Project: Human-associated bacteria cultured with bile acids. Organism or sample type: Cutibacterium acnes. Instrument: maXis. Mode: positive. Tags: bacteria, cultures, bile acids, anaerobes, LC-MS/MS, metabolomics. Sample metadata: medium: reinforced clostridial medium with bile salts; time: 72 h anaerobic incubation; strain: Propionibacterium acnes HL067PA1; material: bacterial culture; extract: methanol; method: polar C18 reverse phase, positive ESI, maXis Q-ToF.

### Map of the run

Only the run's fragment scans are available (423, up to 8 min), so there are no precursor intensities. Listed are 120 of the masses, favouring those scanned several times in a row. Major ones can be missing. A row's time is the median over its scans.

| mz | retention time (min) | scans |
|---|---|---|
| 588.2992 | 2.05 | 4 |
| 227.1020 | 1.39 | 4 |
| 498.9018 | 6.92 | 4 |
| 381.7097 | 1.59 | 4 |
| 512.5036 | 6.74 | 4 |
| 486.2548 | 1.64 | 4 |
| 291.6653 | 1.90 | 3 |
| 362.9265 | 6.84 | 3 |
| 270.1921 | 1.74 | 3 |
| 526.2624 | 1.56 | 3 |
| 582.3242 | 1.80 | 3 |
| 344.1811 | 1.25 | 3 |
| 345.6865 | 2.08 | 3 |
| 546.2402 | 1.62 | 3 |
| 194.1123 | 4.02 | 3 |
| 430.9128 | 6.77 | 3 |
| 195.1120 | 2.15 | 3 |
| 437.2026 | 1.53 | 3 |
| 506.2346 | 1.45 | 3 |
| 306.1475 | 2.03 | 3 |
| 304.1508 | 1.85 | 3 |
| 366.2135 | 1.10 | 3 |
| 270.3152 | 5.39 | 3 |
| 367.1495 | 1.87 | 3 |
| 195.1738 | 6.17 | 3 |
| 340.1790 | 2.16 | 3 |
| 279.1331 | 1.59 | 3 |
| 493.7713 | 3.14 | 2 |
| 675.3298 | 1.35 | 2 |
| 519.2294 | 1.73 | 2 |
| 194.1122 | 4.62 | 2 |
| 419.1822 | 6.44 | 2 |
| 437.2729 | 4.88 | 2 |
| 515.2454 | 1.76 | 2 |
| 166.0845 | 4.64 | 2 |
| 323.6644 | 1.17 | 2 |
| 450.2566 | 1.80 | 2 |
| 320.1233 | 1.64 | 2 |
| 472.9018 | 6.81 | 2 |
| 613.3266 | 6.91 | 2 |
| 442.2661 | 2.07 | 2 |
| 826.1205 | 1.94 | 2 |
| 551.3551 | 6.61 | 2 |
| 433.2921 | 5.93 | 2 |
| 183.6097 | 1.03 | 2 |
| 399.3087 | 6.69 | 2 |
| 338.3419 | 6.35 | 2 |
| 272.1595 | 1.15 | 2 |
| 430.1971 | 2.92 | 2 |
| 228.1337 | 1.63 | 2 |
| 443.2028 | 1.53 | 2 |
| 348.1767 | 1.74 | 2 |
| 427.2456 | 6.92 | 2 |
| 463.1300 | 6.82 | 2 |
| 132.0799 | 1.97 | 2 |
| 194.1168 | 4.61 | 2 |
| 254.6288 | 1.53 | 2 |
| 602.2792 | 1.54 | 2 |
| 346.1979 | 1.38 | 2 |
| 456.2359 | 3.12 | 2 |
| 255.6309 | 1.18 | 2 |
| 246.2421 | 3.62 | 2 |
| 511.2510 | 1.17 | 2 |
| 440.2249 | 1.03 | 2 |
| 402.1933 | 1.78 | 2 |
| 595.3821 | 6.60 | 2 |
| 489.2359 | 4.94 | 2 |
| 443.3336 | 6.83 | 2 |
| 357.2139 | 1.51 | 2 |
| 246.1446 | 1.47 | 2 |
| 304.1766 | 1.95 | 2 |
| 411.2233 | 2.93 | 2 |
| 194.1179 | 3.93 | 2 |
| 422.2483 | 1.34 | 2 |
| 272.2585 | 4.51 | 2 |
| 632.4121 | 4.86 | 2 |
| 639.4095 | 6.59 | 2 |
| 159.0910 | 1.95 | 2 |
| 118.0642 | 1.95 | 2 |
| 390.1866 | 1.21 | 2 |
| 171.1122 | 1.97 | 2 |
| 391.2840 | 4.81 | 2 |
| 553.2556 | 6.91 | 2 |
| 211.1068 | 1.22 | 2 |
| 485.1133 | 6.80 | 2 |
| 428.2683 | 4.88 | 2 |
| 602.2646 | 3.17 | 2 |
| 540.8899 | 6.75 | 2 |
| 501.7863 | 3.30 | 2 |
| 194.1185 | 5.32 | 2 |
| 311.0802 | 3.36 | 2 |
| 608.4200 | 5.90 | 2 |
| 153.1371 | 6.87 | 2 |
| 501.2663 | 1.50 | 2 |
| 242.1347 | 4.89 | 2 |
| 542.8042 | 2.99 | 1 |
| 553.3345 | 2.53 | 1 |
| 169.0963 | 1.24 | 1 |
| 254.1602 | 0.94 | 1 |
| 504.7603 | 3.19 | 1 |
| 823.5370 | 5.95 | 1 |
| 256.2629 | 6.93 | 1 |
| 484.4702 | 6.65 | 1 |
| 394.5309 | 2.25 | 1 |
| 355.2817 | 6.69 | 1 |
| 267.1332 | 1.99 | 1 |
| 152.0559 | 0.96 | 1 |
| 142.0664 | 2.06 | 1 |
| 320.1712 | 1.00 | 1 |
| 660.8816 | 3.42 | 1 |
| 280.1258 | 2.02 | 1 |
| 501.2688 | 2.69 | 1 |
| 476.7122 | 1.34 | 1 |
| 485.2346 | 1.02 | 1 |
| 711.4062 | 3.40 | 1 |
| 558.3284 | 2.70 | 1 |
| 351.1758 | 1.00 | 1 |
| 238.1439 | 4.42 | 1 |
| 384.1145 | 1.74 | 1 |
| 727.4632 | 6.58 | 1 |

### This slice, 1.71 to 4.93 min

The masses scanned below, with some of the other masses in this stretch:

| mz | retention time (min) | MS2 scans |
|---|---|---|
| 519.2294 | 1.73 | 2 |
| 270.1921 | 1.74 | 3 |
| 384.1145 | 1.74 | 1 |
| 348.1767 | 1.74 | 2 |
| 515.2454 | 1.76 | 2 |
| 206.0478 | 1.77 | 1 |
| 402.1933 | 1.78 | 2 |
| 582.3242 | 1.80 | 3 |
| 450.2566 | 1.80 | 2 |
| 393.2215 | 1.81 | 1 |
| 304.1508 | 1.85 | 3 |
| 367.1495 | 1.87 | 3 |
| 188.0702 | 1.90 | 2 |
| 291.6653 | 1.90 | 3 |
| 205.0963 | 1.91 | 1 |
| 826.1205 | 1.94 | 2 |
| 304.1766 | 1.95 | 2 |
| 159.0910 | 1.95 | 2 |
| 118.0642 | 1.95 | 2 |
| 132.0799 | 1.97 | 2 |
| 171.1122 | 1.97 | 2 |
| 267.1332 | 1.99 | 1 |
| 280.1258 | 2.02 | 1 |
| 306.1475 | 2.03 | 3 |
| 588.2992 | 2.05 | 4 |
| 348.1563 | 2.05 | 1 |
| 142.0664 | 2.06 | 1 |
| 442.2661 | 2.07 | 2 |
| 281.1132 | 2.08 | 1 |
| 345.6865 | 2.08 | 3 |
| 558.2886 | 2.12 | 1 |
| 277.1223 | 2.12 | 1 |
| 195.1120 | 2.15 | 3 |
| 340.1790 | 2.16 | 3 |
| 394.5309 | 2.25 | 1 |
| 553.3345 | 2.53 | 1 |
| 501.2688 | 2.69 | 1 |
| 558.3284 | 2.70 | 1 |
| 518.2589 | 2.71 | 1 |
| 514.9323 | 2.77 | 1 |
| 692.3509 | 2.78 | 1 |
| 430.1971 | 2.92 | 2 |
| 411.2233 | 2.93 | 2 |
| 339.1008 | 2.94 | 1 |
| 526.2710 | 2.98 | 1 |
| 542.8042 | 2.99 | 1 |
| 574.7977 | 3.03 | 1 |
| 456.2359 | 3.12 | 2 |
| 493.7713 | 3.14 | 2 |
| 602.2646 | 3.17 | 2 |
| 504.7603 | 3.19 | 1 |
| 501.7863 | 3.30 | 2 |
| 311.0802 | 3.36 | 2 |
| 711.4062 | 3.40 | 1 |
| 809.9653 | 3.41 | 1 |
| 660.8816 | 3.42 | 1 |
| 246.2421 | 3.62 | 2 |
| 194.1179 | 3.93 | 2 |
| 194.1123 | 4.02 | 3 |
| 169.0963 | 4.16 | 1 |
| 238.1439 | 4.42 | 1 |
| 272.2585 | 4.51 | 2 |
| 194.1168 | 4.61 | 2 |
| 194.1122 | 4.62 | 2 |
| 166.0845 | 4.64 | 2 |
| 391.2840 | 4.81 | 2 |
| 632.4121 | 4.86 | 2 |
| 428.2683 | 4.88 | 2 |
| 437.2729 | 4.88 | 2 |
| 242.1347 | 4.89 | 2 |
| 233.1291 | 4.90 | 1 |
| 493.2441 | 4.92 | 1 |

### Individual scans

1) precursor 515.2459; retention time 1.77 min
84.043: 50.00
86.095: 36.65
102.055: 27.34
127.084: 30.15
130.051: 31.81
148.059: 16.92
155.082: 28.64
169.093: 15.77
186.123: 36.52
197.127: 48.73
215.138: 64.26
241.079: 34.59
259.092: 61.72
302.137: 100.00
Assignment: Best ion formula, uncertain: C21H35N6O9+.
Peak formulas, by exact mass: 186.123 C8H16N3O2+; 155.082 C7H11N2O2+; 102.055 C4H8NO2+; 86.095 C5H12N+

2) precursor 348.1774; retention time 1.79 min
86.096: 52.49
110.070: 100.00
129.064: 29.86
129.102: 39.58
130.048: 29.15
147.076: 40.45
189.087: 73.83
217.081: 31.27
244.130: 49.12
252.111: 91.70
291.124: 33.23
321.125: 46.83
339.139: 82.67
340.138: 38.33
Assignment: Best ion formula, uncertain: C14H26N3O7+. This scan alone may not settle the call.

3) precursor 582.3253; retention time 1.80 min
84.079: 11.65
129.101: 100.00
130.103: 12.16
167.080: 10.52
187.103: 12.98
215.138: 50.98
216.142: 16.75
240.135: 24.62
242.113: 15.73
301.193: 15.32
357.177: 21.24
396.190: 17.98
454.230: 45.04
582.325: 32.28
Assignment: C26H44N7O8+; most likely C26H43N7O8 as [M+H]+. No structure assigned.
Ranked candidates for C26H43N7O8 [M+H]+: CC(C)C(NC(=O)C1CCCN1C(=O)C(CCCCN)NC(=O)C(CCC(N)=O)NC(=O)C1CCC(=O)N1)C(=O)O (in silico) 0.14; other 0.86
Peak formulas, by exact mass: 582.325 precursor; 454.230 C20H32N5O7+; 357.177 C15H25N4O6+; 301.193 C18H25N2O2+; 242.113 C10H16N3O4+; 240.135 C11H18N3O3+; 167.080 C6H9N5O+•

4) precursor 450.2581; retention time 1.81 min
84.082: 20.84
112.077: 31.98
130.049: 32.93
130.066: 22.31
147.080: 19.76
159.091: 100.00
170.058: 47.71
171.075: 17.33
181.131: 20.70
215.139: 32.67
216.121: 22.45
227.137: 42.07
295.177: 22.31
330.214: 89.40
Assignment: Small ions: 159.091 C10H11N2+, 84.082 C5H10N+. Often a marker: 159.091 (tryptophan immonium), 84.082 (lysine or pipecolate immonium); isomers are possible.

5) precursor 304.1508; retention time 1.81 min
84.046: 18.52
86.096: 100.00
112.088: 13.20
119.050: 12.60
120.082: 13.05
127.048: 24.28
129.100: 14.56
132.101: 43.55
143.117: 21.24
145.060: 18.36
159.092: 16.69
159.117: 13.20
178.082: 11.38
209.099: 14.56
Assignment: Best ion formula, uncertain: C12H22N3O6+.
Ranked candidates for C12H21N3O6 [M+H]+: Asp-Gly-Ile, CCC(C)C(NC(=O)CNC(=O)C(N)CC(=O)O)C(=O)O 0.19; Asp-Gly-Leu, CC(C)CC(NC(=O)CNC(=O)C(N)CC(=O)O)C(=O)O 0.09; Gly-Asp-Ile, CCC(C)C(NC(=O)C(CC(=O)O)NC(=O)CN)C(=O)O 0.05; other 0.67
Peak formulas, by exact mass: 178.082 C5H12N3O4+; 159.092 C10H11N2+; 143.117 C7H15N2O+; 132.101 C6H14NO2+; 119.050 C8H7O+; 86.096 C5H12N+

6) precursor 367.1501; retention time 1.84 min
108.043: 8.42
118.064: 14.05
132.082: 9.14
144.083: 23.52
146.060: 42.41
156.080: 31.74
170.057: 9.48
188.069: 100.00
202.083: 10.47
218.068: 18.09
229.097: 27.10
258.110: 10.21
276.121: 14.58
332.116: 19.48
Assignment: Ion formula C17H23N2O7+; adduct and structure open. This scan alone may not settle the call.

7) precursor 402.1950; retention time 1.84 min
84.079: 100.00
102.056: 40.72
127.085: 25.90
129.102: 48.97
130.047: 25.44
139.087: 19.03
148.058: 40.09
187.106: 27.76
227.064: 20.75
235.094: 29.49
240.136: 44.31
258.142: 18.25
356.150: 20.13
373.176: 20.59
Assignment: Small ions: 139.087 C7H11N2O+.

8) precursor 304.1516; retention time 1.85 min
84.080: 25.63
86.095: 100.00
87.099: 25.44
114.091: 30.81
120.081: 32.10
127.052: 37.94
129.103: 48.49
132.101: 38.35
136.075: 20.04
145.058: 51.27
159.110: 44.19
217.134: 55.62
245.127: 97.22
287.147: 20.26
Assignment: Ion formula C12H22N3O6+; adduct and structure open. This scan alone may not settle the call.

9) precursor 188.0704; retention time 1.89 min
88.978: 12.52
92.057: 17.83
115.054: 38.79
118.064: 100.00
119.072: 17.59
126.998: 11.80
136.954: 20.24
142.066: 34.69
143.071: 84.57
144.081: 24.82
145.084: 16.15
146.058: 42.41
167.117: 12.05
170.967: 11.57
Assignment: Ion formula C11H10NO2+; adduct and structure open. Much of the strong signal is not assigned to this ion.

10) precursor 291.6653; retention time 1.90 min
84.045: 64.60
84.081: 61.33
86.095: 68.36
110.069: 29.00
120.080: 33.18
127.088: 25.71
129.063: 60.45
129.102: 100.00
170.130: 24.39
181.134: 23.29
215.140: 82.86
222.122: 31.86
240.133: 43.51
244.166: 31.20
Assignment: Small ions: 84.081 C5H10N+, 84.045 C4H6NO+. Often a marker: 84.081 (lysine or pipecolate immonium), 84.045 (glutamate or glutamine fragment); isomers are possible.

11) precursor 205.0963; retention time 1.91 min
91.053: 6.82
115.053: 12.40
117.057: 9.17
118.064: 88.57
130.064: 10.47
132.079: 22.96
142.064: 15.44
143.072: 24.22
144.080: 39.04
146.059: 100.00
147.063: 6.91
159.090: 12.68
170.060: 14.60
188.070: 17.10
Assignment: Tryptophan, C11H12N2O2, [M+H]+, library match (level 2). SMILES c1[nH]c2ccccc2c1CC(N)C(=O)O.
Peak formulas, by exact mass: 188.070 C11H10NO2+; 170.060 C11H8NO+; 146.059 C9H8NO+; 118.064 C8H8N+ from *c1c[nH]c2ccccc12

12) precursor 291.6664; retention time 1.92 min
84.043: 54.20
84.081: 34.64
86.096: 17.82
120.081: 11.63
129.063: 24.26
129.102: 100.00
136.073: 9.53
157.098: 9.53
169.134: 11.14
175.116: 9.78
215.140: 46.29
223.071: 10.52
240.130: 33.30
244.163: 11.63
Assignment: Small ions: 86.096 C5H12N+, 84.081 C5H10N+. Often a marker: 86.096 (leucine or isoleucine immonium), 84.081 (lysine or pipecolate immonium); isomers are possible.

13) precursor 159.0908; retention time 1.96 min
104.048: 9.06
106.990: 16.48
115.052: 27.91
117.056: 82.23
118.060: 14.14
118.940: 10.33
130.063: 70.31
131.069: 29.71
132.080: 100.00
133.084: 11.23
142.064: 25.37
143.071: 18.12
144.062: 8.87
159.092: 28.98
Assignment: Ion formula C10H11N2+; adduct and structure open. This scan alone may not settle the call.

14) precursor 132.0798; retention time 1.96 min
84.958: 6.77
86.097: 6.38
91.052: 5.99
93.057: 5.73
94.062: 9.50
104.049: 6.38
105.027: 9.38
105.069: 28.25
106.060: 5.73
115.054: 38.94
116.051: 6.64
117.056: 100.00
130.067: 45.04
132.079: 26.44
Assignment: Mass differences fit NH3 to 115.054, HCN to 105.069. Small ions: 115.054 C9H7+, 105.069 C8H9+, 104.049 C7H6N+.

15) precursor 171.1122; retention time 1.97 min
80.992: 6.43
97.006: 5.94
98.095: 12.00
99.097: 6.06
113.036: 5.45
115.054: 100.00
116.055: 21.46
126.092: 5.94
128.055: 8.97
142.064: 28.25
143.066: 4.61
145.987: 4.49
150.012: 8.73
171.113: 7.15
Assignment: Best ion formula, uncertain: C8H15N2O2+. Much of the strong signal is not assigned to this ion.

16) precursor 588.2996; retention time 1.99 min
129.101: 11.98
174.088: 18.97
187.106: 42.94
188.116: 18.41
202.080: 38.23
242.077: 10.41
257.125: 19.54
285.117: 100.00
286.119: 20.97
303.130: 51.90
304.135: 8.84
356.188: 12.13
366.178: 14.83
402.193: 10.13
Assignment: Best ion formula, uncertain: C24H42N7O10+. This scan alone may not settle the call.
Peak formulas, by exact mass: 285.117 C10H21O9+; 257.125 C10H17N4O4+; 242.077 C9H12N3O5+; 174.088 C6H12N3O3+

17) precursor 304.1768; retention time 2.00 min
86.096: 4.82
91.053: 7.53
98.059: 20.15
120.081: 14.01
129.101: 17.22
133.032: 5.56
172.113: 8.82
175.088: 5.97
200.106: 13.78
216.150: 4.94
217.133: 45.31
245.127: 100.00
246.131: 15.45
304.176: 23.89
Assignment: [M+H]+ of C15H21N5O2; probably N=C(N)NCCCC1NC(=O)C(Cc2ccccc2)NC1=O or a near isomer. Likely class: Carboxylic acids and derivatives.
Peak formulas, by exact mass: 304.176 precursor; 217.133 C13H17N2O+; 216.150 C13H18N3+; 200.106 C11H12N4+•; 172.113 C12H14N+; 129.101 C6H13N2O+; 120.081 C8H10N+; 91.053 C7H7+; 86.096 C5H12N+

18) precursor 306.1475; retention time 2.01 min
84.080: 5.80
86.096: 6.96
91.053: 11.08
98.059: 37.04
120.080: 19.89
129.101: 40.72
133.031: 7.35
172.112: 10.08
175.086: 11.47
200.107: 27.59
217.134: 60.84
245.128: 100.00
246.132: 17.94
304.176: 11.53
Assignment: Best ion formula, uncertain: C12H24N3O4S+. This scan alone may not settle the call.

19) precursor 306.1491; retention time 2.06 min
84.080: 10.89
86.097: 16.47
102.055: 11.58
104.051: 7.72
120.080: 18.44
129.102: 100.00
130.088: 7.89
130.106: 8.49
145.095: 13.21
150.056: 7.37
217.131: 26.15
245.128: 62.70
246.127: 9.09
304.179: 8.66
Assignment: C12H24N3O4S+; most likely C12H23N3O4S as [M+H]+. No structure assigned. This scan alone may not settle the call.
Ranked candidates for C12H23N3O4S [M+H]+: Gly-Val-Met, CSCCC(NC(=O)C(NC(=O)CN)C(C)C)C(=O)O 0.12; Val-Gly-Met, CSCCC(NC(=O)CNC(=O)C(N)C(C)C)C(=O)O 0.09; other 0.79
Peak formulas, by exact mass: 246.127 C10H20N3O2S+; 150.056 C8H8NO2+; 129.102 C6H13N2O+; 120.080 C8H10N+; 102.055 C4H8NO2+; 86.097 C5H12N+; 84.080 C5H10N+

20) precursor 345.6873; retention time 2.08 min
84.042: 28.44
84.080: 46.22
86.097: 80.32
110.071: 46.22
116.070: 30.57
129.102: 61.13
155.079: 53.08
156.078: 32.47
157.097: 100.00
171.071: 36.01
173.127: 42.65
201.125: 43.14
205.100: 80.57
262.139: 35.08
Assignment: Small ions: 129.102 C6H13N2O+, 86.097 C5H12N+, 84.080 C5H10N+. Often a marker: 86.097 (leucine or isoleucine immonium), 84.080 (lysine or pipecolate immonium); isomers are possible.

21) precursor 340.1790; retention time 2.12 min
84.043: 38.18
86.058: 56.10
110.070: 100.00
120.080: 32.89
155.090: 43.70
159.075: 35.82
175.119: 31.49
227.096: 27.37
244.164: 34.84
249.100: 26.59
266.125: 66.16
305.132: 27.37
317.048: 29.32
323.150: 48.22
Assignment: Best ion formula, uncertain: C18H22N5O2+. This scan alone may not settle the call.

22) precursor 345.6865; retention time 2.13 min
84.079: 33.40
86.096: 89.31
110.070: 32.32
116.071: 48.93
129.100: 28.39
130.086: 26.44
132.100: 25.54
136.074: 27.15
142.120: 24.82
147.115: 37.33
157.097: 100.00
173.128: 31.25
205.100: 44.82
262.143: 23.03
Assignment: Small ions: 130.086 C6H12NO2+, 116.071 C5H10NO2+, 110.070 C5H8N3+, 86.096 C5H12N+. Often a marker: 110.070 (histidine immonium), 86.096 (leucine or isoleucine immonium); isomers are possible.

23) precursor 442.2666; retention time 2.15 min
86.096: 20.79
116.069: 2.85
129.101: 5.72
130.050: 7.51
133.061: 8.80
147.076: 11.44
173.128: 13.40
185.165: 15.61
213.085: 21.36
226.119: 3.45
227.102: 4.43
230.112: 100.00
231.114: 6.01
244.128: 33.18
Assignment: C20H36N5O6+; most likely C20H35N5O6 as [M+H]+. No structure assigned.

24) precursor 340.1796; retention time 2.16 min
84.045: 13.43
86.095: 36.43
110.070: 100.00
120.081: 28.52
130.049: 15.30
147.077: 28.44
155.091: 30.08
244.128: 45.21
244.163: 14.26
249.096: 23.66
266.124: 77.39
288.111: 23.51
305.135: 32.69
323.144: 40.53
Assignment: Small ions: 130.049 C5H8NO3+, 120.081 C8H10N+, 110.070 C5H8N3+, 86.095 C5H12N+, 84.045 C4H6NO+. Often a marker: 120.081 (phenylalanine immonium), 110.070 (histidine immonium), 86.095 (leucine or isoleucine immonium); isomers are possible.

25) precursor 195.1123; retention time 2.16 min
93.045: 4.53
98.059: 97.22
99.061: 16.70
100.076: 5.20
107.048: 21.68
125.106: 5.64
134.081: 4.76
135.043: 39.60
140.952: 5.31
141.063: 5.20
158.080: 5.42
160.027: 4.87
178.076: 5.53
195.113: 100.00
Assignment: Ion formula C10H15N2O2+; adduct and structure open. This scan alone may not settle the call.

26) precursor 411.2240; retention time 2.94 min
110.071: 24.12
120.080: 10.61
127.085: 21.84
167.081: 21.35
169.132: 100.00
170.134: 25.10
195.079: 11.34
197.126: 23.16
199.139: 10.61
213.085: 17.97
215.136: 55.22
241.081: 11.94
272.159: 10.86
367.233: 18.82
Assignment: Best ion formula, uncertain: C19H31N4O6+. This scan alone may not settle the call. Much of the strong signal is not assigned to this ion.

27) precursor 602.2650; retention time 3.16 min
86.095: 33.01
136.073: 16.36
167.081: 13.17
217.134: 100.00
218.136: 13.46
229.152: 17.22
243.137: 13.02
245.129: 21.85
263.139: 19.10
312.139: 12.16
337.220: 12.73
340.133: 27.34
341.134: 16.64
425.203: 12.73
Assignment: C29H40N5O7S+; most likely C29H39N5O7S as [M+H]+. No structure assigned. This scan alone may not settle the call.
Ranked candidates for C29H39N5O7S [M+H]+: CSCCC(NC(=O)C1CCC(=O)N1)C(=O)N1CCCC1C(=O)NC(Cc1ccccc1)C(=O)N1CCCC1C(=O)O (in silico) 0.18; other 0.82
Peak formulas, by exact mass: 341.134 C15H21N2O7+; 340.133 C15H22N3O4S+; 263.139 C14H19N2O3+; 245.129 C14H17N2O2+; 243.137 C16H19O2+; 217.134 C13H17N2O+; 167.081 C8H11N2O2+

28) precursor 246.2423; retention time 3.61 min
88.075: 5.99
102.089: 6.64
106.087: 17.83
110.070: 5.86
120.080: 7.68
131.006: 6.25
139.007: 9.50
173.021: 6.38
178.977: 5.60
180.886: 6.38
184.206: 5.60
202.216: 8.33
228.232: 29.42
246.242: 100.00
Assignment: Best ion formula, uncertain: C14H32NO2+.

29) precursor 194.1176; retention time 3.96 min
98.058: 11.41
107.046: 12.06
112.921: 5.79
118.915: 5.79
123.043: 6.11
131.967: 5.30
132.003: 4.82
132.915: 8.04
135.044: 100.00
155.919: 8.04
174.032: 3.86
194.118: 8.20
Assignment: Ion formula C11H16NO2+; adduct and structure open. This scan alone may not settle the call.
Peak formulas, by exact mass: 194.118 precursor; 135.044 C8H7O2+

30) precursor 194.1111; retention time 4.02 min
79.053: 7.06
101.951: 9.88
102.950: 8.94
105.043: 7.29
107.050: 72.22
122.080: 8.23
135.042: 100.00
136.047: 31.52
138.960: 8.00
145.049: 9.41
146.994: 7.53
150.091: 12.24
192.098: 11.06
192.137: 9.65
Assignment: No annotation.

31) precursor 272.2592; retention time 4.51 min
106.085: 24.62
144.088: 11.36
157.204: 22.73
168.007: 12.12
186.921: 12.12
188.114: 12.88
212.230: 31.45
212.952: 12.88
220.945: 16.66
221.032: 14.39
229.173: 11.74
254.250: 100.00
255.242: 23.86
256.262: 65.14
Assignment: Mass differences fit H2O to 254.250. Small ions: 106.085 C4H12NO2+.

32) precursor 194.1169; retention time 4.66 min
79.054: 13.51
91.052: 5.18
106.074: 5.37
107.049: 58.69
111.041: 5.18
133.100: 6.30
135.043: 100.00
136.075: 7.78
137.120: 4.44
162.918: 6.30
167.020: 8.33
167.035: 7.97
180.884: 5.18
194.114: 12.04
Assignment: Ion formula C11H16NO2+; adduct and structure open. This scan alone may not settle the call.

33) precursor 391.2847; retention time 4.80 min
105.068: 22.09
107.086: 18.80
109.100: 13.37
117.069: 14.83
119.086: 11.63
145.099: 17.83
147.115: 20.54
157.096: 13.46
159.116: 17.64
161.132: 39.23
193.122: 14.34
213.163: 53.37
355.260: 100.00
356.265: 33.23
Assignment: Ion formula C24H39O4+; adduct and structure open. This scan alone may not settle the call.

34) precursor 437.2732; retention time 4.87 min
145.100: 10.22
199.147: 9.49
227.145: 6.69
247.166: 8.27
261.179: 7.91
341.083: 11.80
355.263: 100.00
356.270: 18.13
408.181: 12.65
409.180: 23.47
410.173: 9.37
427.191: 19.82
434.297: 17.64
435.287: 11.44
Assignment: Best ion formula, uncertain: C25H41O4S+. This scan alone may not settle the call.
Peak formulas, by exact mass: 356.270 C24H36O2+•; 355.263 C24H35O2+; 227.145 C13H23OS+; 199.147 C15H19+

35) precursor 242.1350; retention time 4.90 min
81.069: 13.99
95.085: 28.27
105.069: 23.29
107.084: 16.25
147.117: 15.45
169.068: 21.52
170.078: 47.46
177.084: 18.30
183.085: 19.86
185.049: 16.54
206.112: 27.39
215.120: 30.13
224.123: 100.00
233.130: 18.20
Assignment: No confident match or formula.

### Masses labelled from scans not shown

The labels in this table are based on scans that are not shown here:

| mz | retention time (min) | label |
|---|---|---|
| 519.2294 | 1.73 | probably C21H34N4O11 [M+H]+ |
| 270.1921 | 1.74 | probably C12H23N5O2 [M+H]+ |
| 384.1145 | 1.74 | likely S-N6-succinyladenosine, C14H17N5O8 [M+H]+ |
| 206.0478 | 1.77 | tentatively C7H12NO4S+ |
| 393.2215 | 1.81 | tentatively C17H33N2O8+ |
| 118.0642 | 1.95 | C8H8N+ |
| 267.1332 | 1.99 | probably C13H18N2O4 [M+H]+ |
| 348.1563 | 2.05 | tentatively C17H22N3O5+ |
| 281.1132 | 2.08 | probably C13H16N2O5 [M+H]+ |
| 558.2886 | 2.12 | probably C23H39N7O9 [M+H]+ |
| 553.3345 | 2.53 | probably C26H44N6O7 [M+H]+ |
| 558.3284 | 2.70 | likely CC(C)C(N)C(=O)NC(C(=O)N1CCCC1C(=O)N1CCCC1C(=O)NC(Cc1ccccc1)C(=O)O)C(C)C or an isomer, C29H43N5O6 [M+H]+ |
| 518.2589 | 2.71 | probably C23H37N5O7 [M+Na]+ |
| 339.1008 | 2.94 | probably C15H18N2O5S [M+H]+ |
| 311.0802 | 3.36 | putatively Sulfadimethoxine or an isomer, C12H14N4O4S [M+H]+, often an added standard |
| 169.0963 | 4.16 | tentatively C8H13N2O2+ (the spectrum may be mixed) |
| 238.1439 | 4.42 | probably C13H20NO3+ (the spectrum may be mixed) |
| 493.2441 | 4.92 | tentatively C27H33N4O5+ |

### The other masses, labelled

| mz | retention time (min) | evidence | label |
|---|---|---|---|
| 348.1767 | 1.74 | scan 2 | tentatively C14H26N3O7+ |
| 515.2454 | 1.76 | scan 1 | tentatively C21H35N6O9+ |
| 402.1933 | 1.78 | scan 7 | no label |
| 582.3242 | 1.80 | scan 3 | probably C26H43N7O8 [M+H]+ |
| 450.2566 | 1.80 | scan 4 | no label |
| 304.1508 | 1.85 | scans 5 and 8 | tentatively C12H22N3O6+ |
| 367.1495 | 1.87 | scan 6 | probably C17H23N2O7+ |
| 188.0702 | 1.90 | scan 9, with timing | probably [M+H-NH3]+ of the molecule that gives 205.0963 (putatively Tryptophan) |
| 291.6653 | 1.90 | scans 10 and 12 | no label |
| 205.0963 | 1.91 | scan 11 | putatively Tryptophan, C11H12N2O2 [M+H]+ |
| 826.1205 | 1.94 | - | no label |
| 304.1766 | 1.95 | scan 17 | likely N=C(N)NCCCC1NC(=O)C(Cc2ccccc2)NC1=O or an isomer, C15H21N5O2 [M+H]+ |
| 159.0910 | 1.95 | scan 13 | probably C10H11N2+ |
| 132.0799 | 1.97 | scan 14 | no label |
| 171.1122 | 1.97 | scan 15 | tentatively C8H15N2O2+ (the spectrum may be mixed) |
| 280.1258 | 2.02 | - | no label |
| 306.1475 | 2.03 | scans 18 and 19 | probably C12H23N3O4S [M+H]+ |
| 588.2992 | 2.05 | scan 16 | tentatively C24H42N7O10+ |
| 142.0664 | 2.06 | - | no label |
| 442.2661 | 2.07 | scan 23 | probably C20H35N5O6 [M+H]+ |
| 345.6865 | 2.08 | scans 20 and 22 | no label |
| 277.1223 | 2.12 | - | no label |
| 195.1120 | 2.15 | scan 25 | probably C10H15N2O2+ |
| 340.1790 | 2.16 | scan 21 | tentatively C18H22N5O2+ |
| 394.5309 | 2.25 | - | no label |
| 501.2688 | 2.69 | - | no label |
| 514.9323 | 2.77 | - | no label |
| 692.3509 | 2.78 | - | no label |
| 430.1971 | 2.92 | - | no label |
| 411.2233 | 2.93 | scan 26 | tentatively C19H31N4O6+ (the spectrum may be mixed) |
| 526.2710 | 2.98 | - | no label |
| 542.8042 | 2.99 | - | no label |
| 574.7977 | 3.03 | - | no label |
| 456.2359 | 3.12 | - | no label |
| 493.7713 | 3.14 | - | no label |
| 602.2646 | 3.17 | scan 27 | probably C29H39N5O7S [M+H]+ |
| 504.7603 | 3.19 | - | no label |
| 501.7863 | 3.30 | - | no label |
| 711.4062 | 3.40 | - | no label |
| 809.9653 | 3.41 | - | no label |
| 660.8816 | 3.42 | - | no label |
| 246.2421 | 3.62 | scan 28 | tentatively C14H32NO2+ |
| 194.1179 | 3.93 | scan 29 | probably C11H16NO2+ |
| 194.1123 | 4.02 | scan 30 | no label |
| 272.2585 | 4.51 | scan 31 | no label |
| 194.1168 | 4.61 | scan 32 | probably C11H16NO2+ |
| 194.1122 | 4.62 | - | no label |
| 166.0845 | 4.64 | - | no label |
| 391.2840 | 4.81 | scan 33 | probably C24H39O4+ |
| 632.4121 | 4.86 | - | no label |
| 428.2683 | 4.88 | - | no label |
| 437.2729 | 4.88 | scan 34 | tentatively C25H41O4S+ |
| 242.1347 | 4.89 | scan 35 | no label |
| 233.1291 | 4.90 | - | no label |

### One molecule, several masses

- At 1.91 min, 2 masses probably come from one molecule, putatively Tryptophan (C11H12N2O2): 205.0963 [M+H]+ and 188.0702 [M+H-NH3]+.